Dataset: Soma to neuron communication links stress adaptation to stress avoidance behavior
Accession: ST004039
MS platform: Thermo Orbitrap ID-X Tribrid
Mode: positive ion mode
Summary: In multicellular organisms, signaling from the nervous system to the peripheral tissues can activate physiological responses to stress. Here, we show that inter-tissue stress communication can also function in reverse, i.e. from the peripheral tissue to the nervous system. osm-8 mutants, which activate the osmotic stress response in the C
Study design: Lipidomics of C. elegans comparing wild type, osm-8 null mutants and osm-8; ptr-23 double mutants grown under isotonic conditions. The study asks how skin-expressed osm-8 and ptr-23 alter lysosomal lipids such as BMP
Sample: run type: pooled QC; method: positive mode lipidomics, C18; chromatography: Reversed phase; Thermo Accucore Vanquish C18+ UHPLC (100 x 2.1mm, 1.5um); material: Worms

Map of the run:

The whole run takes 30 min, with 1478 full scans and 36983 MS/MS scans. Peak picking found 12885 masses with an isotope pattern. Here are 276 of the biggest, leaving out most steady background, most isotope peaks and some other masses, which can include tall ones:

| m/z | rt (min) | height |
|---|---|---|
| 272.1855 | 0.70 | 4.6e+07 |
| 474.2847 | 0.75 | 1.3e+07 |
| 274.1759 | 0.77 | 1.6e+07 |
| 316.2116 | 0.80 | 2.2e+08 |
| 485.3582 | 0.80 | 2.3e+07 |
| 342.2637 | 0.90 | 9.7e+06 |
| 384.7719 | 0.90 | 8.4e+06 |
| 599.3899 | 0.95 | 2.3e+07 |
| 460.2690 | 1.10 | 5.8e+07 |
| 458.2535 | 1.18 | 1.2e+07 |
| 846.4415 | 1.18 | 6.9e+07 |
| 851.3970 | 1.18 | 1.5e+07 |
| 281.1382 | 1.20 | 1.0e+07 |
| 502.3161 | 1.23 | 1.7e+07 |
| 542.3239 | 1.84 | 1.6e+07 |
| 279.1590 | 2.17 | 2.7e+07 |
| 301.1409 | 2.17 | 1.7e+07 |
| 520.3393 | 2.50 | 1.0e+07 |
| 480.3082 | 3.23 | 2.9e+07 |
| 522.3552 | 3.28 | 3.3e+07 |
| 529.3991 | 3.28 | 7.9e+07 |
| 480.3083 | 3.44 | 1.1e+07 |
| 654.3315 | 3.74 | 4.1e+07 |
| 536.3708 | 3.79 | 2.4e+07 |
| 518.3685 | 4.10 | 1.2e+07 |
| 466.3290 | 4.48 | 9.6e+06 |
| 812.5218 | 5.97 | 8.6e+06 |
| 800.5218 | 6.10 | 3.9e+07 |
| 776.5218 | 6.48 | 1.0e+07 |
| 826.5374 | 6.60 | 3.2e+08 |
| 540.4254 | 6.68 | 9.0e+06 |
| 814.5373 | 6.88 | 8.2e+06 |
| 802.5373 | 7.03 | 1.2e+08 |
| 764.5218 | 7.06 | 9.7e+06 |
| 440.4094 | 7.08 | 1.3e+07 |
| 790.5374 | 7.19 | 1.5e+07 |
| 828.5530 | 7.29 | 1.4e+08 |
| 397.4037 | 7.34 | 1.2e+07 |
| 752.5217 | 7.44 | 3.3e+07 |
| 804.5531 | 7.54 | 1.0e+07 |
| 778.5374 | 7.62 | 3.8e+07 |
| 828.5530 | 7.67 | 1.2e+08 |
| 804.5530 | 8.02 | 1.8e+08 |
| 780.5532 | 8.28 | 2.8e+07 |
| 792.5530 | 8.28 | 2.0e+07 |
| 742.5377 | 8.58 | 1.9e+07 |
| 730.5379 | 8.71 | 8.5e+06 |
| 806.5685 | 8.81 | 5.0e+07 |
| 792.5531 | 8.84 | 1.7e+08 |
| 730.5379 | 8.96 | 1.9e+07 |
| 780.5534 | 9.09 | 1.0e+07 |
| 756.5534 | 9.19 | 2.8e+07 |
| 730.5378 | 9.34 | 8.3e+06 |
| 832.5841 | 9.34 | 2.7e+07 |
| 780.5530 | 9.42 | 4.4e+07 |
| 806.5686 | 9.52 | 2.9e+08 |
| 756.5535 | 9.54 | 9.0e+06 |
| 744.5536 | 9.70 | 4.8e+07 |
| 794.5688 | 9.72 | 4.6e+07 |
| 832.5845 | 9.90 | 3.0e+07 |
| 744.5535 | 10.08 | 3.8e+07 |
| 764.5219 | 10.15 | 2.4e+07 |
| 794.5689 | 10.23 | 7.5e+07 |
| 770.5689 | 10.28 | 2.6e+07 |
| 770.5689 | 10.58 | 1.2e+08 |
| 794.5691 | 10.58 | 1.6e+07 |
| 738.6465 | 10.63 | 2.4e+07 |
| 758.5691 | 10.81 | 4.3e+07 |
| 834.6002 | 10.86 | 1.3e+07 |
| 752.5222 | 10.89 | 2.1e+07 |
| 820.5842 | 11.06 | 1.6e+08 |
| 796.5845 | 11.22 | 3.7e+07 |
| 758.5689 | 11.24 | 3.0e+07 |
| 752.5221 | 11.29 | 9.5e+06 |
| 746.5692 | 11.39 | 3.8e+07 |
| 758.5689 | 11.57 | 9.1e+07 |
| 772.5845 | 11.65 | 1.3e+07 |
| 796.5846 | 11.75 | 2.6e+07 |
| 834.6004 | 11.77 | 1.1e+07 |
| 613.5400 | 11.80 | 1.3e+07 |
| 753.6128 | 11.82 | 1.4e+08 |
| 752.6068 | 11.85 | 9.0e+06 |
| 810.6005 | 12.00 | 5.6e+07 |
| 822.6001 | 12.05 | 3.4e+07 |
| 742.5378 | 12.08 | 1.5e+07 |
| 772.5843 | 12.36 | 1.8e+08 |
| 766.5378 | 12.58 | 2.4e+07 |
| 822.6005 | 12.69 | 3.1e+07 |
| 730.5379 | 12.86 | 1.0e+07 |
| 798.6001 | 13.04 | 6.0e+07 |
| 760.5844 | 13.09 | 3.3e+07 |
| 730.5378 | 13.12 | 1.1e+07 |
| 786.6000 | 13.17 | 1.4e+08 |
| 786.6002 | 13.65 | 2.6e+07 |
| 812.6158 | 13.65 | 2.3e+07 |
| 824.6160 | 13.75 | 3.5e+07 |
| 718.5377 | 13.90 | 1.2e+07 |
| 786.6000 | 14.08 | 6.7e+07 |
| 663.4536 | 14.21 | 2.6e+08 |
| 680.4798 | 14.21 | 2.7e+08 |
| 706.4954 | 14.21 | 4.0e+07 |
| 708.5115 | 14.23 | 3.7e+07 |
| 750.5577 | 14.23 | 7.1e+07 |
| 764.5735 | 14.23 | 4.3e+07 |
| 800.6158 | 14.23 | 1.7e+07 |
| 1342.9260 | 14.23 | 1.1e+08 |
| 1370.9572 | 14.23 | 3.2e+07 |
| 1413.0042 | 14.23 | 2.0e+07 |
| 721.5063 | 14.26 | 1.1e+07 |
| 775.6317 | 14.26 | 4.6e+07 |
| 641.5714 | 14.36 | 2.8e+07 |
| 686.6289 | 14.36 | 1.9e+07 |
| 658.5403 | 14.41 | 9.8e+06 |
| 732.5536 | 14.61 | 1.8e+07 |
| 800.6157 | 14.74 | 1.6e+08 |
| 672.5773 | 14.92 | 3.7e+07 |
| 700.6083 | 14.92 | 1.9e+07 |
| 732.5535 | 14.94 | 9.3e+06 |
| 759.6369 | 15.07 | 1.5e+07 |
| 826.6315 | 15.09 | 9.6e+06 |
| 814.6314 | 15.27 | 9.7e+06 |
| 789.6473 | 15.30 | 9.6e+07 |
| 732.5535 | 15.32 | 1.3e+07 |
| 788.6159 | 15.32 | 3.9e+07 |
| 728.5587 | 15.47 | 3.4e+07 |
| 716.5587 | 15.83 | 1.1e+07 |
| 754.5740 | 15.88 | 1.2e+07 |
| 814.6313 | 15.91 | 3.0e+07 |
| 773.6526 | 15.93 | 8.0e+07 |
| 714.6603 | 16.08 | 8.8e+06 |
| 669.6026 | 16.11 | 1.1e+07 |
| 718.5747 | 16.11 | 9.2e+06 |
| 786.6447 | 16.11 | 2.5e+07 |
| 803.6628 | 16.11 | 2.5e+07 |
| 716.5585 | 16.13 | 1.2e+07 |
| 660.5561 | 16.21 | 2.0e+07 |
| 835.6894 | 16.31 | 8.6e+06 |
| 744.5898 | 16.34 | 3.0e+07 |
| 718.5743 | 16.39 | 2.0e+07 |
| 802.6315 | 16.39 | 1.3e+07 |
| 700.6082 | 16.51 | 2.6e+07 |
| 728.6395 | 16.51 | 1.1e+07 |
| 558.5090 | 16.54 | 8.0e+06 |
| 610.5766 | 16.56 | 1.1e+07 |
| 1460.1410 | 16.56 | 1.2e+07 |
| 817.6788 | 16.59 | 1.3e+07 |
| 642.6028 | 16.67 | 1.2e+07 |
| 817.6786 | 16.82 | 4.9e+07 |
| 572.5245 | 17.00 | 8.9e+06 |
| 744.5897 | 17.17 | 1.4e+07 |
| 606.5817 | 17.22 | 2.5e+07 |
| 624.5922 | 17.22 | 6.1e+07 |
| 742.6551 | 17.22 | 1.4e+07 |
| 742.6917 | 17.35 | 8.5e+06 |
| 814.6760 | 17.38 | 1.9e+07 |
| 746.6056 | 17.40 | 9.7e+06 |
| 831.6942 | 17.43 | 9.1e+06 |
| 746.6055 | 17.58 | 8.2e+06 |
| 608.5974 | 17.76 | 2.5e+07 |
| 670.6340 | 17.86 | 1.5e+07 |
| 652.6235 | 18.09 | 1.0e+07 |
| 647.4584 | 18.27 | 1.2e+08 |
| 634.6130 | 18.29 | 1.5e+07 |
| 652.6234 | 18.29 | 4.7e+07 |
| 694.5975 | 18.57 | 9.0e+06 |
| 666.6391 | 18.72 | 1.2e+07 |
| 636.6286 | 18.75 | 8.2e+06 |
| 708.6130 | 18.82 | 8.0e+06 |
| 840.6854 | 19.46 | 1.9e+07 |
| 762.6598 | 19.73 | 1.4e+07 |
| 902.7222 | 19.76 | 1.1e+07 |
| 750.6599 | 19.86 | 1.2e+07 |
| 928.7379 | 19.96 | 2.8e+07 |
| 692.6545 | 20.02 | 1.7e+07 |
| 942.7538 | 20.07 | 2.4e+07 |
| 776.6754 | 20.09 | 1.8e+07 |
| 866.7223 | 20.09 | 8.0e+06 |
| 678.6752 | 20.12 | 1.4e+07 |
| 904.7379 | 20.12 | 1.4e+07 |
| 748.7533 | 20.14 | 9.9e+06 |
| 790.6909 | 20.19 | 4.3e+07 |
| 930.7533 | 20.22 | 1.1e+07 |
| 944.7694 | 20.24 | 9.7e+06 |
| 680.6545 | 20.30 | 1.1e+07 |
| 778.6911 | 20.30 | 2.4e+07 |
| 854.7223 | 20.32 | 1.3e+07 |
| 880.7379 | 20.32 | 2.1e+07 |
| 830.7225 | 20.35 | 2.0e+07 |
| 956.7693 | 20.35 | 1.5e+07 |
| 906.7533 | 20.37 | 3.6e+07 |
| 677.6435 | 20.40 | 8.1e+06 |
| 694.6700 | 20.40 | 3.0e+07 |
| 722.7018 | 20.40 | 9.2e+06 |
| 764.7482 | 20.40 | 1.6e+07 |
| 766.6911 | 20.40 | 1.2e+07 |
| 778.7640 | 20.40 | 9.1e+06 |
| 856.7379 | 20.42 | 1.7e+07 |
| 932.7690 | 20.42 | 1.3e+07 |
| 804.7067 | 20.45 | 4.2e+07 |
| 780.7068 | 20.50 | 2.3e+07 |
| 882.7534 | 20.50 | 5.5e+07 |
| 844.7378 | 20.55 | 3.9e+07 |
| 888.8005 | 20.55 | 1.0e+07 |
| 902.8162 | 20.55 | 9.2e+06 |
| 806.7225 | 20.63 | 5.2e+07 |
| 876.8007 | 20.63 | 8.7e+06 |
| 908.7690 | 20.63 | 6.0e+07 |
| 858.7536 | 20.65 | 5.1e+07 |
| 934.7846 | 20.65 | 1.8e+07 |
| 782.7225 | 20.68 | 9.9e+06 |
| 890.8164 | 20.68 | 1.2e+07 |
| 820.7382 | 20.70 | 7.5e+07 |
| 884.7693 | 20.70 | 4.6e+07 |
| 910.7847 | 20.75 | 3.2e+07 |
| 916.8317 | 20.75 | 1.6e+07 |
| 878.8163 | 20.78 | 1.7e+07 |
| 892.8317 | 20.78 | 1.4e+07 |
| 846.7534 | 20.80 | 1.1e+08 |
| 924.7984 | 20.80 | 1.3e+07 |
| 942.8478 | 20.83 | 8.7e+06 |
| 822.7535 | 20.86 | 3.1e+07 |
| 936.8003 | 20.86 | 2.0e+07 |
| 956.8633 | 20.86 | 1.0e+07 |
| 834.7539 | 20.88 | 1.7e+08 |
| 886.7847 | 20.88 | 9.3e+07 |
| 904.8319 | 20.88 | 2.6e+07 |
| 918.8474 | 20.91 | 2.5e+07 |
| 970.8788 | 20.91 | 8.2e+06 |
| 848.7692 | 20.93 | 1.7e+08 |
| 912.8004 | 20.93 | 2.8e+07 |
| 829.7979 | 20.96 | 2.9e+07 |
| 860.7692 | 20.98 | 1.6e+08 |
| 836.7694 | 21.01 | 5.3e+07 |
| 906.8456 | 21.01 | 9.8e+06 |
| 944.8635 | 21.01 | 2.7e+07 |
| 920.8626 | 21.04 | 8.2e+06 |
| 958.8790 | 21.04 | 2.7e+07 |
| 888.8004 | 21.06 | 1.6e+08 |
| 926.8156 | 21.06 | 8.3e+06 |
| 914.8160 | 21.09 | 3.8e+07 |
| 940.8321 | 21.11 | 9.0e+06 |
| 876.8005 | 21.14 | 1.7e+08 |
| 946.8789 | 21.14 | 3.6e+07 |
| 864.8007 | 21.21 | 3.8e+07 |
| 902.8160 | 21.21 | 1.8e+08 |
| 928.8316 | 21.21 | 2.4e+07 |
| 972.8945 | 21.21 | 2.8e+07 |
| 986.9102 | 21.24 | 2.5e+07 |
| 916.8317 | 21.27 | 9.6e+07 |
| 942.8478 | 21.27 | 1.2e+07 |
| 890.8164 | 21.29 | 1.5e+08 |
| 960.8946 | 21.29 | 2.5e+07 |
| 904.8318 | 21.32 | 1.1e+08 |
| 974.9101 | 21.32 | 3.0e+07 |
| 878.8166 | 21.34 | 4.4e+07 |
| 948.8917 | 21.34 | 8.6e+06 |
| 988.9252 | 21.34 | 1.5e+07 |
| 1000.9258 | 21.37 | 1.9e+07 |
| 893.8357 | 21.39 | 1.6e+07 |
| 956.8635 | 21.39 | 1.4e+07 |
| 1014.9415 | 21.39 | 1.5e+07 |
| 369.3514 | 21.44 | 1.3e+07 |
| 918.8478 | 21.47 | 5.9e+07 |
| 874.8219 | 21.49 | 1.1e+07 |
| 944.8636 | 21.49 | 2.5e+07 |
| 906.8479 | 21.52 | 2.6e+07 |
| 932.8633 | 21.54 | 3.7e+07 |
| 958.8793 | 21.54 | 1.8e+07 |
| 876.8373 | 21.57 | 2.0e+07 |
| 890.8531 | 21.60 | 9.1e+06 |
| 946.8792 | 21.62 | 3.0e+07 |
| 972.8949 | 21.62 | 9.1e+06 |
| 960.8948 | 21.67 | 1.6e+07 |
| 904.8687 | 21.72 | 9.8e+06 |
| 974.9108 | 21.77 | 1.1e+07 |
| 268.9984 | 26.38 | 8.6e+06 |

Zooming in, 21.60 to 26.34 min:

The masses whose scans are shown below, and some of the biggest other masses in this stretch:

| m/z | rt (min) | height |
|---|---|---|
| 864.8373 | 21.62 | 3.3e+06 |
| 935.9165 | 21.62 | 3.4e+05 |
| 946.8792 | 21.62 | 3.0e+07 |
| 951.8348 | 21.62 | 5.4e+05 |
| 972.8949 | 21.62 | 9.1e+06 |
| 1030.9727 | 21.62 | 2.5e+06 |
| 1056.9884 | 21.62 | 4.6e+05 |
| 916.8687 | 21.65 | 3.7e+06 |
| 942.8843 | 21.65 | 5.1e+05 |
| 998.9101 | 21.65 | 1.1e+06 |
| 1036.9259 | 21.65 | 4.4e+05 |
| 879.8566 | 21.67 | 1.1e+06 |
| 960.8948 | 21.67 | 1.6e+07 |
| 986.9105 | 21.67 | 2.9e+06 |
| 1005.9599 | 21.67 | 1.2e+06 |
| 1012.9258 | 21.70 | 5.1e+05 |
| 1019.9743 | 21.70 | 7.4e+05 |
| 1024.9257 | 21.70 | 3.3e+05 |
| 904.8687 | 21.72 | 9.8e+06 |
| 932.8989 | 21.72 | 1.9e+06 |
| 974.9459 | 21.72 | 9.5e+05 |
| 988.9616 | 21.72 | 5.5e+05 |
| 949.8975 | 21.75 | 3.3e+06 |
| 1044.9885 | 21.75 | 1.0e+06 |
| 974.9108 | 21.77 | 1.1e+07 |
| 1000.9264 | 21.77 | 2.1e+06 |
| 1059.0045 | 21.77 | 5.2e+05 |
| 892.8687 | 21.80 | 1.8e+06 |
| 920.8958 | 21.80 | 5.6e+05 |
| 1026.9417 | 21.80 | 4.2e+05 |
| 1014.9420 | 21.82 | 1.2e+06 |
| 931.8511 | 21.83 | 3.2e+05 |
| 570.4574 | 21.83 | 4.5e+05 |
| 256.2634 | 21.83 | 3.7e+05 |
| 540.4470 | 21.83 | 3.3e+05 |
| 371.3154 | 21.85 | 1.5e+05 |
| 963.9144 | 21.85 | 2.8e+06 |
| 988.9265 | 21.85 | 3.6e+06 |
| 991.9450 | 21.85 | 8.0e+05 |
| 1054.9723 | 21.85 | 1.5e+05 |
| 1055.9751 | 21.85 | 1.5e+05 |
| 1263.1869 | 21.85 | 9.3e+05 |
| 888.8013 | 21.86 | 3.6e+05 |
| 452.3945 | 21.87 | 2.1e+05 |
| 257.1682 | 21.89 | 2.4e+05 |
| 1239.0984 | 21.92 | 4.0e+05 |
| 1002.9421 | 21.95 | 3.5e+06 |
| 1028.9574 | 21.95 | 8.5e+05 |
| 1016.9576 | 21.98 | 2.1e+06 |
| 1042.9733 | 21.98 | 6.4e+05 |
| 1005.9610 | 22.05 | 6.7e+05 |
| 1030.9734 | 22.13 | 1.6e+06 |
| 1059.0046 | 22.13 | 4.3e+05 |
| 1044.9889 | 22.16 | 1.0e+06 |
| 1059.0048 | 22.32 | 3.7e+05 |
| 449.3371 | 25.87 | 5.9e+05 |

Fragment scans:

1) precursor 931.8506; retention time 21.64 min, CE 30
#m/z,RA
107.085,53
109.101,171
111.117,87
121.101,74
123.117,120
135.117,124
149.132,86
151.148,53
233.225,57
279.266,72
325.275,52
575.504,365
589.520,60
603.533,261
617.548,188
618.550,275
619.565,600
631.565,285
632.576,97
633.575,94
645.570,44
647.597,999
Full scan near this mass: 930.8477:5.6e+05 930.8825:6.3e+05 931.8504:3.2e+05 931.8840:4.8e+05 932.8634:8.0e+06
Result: Ion formula probably C59H112NO6+. The spectrum may be mixed.

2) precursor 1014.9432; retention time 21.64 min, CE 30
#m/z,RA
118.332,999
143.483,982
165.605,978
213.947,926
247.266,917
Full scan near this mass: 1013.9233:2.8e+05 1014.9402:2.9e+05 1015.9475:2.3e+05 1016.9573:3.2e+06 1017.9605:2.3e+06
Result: Ion formula probably C65H124NO6+. A better scan would help confirm this. Some main peaks are unassigned, so the spectrum may be mixed.

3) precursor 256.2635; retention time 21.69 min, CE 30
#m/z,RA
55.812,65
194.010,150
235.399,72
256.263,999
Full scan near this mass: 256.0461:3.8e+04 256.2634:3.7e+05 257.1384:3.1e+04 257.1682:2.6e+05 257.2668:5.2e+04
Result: Ion formula probably C16H34NO+. A better scan would help confirm this.

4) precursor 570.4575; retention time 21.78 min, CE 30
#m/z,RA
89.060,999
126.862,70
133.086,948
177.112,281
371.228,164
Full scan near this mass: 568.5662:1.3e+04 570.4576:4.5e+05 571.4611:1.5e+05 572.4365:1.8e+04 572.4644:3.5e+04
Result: Ion C29H64NO9+, likely [M+NH4]+ of C29H60O9; structure open. Likely class: Organooxygen compounds.
Structure candidates for C29H60O9 [M+NH4]+, most likely first: CCCCCCCCCCCC(C)OCCOCCOCCOCCOCCOCCOCCOCCO 0.26; CCCCCCCCCCCCCOCCOCCOCCOCCOCCOCCOCCOCCO 0.14; CCCCCCCCCCC(CC)OCCOCCOCCOCCOCCOCCOCCOCCO (in silico) 0.04; CCCCCCC(CCCCCC)OCCOCCOCCOCCOCCOCCOCCOCCO (in silico) 0.03; not listed 0.53
Fragment ions: m/z 89.060 C4H9O2+; m/z 133.086 C6H13O3+; m/z 177.112 C8H17O4+; m/z 371.228 C16H35O9+

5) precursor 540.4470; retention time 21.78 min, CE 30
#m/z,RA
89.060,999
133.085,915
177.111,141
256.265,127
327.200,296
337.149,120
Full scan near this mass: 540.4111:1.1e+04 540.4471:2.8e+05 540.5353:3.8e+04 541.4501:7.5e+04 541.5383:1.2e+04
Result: [M+NH4]+ of C28H58O8; a weak lead is CCCCCCCCCCCCCCOCCOCCOCCOCCOCCOCCOCCO or something close to it. Likely class: Organooxygen compounds.
Fragment ions: m/z 327.200 C14H31O8+

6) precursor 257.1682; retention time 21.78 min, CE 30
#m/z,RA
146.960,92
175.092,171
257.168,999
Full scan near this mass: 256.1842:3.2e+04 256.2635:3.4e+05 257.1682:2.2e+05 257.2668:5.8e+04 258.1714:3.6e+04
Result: The ion is C13H25N2OS+. A better scan would help confirm this.

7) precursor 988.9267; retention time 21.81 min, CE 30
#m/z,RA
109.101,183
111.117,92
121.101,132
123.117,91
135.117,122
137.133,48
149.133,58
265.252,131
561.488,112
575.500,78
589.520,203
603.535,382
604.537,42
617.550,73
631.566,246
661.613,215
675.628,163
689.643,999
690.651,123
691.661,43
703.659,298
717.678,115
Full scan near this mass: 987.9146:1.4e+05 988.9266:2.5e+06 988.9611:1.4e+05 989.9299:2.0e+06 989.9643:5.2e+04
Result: triacylglycerol; TG 60:2; C63H118O6; [M+NH4]+.
Fragment ions: m/z 109.101 C8H13+; m/z 111.117 C8H15+; m/z 121.101 C9H13+; m/z 123.117 C9H15+; m/z 135.117 C10H15+; m/z 137.133 C10H17+; m/z 149.133 C11H17+; m/z 265.252 C18H33O+; m/z 561.488 C36H65O4+; m/z 617.550 C40H73O4+; m/z 631.566 C41H75O4+; m/z 661.613 C43H81O4+; m/z 675.628 C44H83O4+; m/z 689.643 C45H85O4+; m/z 703.659 C46H87O4+

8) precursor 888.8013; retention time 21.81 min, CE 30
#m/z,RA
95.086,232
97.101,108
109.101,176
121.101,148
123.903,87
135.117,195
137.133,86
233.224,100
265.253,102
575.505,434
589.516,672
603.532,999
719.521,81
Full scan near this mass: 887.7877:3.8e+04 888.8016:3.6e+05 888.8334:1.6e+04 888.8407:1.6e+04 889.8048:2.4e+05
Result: Lipid: TG 53:3 (C56H102O6, [M+NH4]+). Sum composition; the individual chains are not resolved.
Fragment ions: m/z 95.086 C7H11+; m/z 97.101 C7H13+; m/z 109.101 C8H13+; m/z 121.101 C9H13+; m/z 135.117 C10H15+; m/z 137.133 C10H17+; m/z 265.253 C18H33O+; m/z 589.516 C38H69O4+; m/z 603.532 C39H71O4+

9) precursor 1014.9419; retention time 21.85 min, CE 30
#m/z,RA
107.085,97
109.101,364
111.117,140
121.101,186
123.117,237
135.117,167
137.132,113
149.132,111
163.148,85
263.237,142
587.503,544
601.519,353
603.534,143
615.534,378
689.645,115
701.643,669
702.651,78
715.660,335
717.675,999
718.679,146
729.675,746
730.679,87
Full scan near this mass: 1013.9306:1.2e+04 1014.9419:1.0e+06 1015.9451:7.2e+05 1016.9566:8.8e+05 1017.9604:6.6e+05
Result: triacylglycerol; TG 62:3; C65H120O6; [M+NH4]+.
Fragment ions: m/z 107.085 C8H11+; m/z 109.101 C8H13+; m/z 111.117 C8H15+; m/z 121.101 C9H13+; m/z 123.117 C9H15+; m/z 135.117 C10H15+; m/z 137.132 C10H17+; m/z 149.132 C11H17+; m/z 163.148 C12H19+; m/z 263.237 C18H31O+; m/z 587.503 C38H67O4+; m/z 601.519 C39H69O4+; m/z 603.534 C39H71O4+; m/z 615.534 C40H71O4+; m/z 701.643 C46H85O4+; m/z 715.660 C47H87O4+; m/z 717.675 C47H89O4+; m/z 729.675 C48H89O4+

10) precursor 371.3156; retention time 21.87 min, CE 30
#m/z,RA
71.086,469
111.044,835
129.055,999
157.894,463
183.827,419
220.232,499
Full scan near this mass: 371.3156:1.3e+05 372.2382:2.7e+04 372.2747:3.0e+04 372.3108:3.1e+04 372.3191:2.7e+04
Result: The ion is C22H43O4+.
Fragment ions: m/z 71.086 C5H11+; m/z 111.044 C6H7O2+; m/z 129.055 C6H9O3+

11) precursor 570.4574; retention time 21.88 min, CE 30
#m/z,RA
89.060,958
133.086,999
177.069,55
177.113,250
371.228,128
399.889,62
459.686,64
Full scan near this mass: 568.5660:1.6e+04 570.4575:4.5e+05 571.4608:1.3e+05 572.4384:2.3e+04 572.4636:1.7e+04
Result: Ion C29H64NO9+, likely [M+NH4]+ of C29H60O9; structure open. Likely class: Organooxygen compounds.
Structure candidates for C29H60O9 [M+NH4]+, most likely first: CCCCCCCCCCCC(C)OCCOCCOCCOCCOCCOCCOCCOCCO 0.26; CCCCCCCCCCCCCOCCOCCOCCOCCOCCOCCOCCOCCO 0.14; CCCCCCCCCCC(CC)OCCOCCOCCOCCOCCOCCOCCOCCO (in silico) 0.04; CCCCCCC(CCCCCC)OCCOCCOCCOCCOCCOCCOCCOCCO (in silico) 0.03; not listed 0.53
Fragment ions: m/z 89.060 C4H9O2+; m/z 133.086 C6H13O3+; m/z 177.113 C8H17O4+; m/z 371.228 C16H35O9+

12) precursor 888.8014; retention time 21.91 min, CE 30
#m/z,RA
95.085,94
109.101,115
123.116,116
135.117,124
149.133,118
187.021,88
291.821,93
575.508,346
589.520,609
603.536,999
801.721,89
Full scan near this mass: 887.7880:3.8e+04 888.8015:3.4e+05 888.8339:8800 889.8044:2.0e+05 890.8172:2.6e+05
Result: Lipid: TG 53:3 (C56H102O6, [M+NH4]+).
Fragment ions: m/z 95.085 C7H11+; m/z 109.101 C8H13+; m/z 123.116 C9H15+; m/z 135.117 C10H15+

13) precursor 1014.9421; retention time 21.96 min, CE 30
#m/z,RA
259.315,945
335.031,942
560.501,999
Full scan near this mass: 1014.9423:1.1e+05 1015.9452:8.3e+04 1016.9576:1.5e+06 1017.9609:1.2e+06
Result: Ion formula probably C65H124NO6+.

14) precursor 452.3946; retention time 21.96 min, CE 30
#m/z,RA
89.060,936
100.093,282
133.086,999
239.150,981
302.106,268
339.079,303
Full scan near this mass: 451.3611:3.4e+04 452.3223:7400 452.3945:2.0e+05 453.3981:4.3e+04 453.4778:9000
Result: [M+NH4]+ of C24H50O6; probably CCCCCCCCCCCCCCOCCOCCOCCOCCOCCO or a near isomer. Likely class: Organooxygen compounds.

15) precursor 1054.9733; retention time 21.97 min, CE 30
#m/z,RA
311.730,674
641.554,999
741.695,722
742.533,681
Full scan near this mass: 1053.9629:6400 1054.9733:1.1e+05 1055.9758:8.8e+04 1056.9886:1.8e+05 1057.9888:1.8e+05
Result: Ion formula probably C68H128NO6+.

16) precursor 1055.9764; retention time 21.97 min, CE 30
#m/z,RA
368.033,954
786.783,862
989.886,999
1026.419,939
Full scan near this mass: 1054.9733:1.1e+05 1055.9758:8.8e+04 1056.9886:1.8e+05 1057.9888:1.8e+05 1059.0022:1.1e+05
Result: Ion formula probably C68H128NO6+. The selected precursor is its M+1 isotope peak.

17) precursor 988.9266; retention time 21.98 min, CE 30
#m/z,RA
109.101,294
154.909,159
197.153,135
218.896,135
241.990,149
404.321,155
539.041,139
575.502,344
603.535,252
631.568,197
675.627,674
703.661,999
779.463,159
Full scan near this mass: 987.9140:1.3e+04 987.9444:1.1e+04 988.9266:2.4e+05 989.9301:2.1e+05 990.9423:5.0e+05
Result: Level 3: TG 60:2 | C63H118O6 | [M+NH4]+. Only the total of carbons and double bonds is known.
Fragment ions: m/z 109.101 C8H13+; m/z 197.153 C12H21O2+; m/z 575.502 C37H67O4+; m/z 675.627 C44H83O4+

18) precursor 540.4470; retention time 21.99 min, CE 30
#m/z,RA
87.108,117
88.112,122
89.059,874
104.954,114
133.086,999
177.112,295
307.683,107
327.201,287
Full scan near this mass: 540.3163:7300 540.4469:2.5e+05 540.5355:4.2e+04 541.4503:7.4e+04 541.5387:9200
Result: [M+NH4]+ of C28H58O8; a weak lead is CCCCCCCCCCCCCCOCCOCCOCCOCCOCCOCCOCCO or something close to it. Likely class: Organooxygen compounds.
Fragment ions: m/z 327.201 C14H31O8+

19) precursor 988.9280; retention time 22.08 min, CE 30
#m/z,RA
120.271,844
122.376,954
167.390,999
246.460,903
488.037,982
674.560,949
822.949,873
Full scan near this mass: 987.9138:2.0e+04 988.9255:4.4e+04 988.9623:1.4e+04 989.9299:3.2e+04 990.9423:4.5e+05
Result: Ion formula probably C63H122NO6+. A better scan would help confirm this. Some main peaks are unassigned, so the spectrum may be mixed.

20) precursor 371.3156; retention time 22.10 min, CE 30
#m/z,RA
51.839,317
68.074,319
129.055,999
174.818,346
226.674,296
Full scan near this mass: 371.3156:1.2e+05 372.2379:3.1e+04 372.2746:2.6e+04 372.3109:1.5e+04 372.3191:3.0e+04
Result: Ion formula probably C22H43O4+. A better scan would help confirm this. Some main peaks are unassigned, so the spectrum may be mixed.

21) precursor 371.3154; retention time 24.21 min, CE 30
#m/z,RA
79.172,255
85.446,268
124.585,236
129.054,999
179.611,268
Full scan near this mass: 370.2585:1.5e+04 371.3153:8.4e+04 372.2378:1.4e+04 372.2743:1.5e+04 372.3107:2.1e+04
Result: The ion is C22H43O4+. A better scan would help confirm this. Some main peaks are unassigned, so the spectrum may be mixed.

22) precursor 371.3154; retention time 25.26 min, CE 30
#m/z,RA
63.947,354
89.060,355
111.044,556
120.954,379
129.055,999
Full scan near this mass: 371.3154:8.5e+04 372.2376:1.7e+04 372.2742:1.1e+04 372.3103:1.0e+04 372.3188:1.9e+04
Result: The ion is C22H43O4+.
Fragment ions: m/z 111.044 C6H7O2+; m/z 129.055 C6H9O3+

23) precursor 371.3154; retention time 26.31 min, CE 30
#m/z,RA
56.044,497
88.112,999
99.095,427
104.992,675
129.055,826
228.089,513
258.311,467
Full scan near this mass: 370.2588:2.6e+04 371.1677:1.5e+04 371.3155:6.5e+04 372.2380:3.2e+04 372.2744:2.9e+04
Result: The ion is C22H43O4+. A better scan would help confirm this. Some main peaks are unassigned, so the spectrum may be mixed.

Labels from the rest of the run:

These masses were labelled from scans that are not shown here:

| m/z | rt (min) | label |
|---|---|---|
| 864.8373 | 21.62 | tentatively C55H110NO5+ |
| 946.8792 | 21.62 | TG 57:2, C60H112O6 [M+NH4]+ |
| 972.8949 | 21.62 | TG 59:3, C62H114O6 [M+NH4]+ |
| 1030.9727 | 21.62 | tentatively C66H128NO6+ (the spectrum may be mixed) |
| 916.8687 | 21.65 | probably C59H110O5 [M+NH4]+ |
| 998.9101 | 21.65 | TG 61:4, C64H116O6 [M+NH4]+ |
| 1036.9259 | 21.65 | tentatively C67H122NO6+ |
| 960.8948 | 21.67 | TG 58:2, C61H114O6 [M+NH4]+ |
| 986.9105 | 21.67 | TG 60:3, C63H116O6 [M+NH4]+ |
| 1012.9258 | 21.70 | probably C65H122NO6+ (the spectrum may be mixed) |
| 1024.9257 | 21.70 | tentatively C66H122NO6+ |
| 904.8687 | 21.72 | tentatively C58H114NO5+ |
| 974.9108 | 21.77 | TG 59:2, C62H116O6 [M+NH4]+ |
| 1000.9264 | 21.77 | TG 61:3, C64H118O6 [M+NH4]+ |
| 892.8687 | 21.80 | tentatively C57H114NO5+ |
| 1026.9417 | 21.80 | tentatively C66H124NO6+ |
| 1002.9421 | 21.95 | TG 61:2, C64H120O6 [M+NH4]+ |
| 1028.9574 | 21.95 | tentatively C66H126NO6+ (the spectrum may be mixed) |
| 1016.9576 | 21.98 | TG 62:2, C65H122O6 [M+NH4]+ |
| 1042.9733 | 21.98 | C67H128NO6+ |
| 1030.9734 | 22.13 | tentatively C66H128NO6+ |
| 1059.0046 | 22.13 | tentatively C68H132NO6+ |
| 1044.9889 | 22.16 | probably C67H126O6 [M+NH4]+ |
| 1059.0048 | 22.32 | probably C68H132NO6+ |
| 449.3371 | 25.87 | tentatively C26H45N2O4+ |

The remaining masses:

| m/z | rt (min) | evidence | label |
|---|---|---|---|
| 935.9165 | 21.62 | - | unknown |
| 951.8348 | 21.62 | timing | probably [M+Na]+ of the molecule that gives 946.8792 (TG 57:2) |
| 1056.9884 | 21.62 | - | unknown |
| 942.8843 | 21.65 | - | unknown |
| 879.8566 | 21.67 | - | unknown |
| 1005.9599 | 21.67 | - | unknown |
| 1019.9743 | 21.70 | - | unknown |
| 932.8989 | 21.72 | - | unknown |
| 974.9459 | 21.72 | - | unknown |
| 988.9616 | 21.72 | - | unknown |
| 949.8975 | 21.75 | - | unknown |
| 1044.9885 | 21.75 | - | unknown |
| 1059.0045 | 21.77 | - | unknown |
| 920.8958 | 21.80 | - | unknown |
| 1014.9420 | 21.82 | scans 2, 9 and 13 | TG 62:3, C65H120O6 [M+NH4]+ |
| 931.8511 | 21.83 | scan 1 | perhaps an isotope peak of C59H112NO6+ |
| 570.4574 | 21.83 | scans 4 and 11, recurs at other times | probably C29H60O9 [M+NH4]+ (perhaps background, or a peak's tail) |
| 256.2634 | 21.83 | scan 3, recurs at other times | tentatively C16H34NO+ (perhaps background, or a peak's tail) |
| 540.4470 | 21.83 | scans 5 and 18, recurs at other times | tentatively CCCCCCCCCCCCCCOCCOCCOCCOCCOCCOCCOCCO or an isomer, C28H58O8 [M+NH4]+, usually a lab contaminant (perhaps background, or a peak's tail) |
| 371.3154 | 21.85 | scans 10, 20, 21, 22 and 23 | C22H43O4+ |
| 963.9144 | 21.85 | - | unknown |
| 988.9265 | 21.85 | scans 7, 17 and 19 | TG 60:2, C63H118O6 [M+NH4]+ |
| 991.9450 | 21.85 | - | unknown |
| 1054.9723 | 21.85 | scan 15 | tentatively C68H128NO6+ |
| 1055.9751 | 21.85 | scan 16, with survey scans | probably an isotope peak of 1054.9723 |
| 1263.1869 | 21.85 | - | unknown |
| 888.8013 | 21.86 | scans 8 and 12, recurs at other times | TG 53:3, C56H102O6 [M+NH4]+ (perhaps background, or a peak's tail) |
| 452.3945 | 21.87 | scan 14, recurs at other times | likely CCCCCCCCCCCCCCOCCOCCOCCOCCOCCO or an isomer, C24H50O6 [M+NH4]+, usually a lab contaminant (perhaps background, or a peak's tail) |
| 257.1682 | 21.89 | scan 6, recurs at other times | probably C13H25N2OS+ (perhaps background, or a peak's tail) |
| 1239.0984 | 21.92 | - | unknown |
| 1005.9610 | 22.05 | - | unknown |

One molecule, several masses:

- At 21.62 min, 2 masses probably come from one molecule, TG 57:2 (C60H112O6): 946.8792 [M+NH4]+ and 951.8348 [M+Na]+.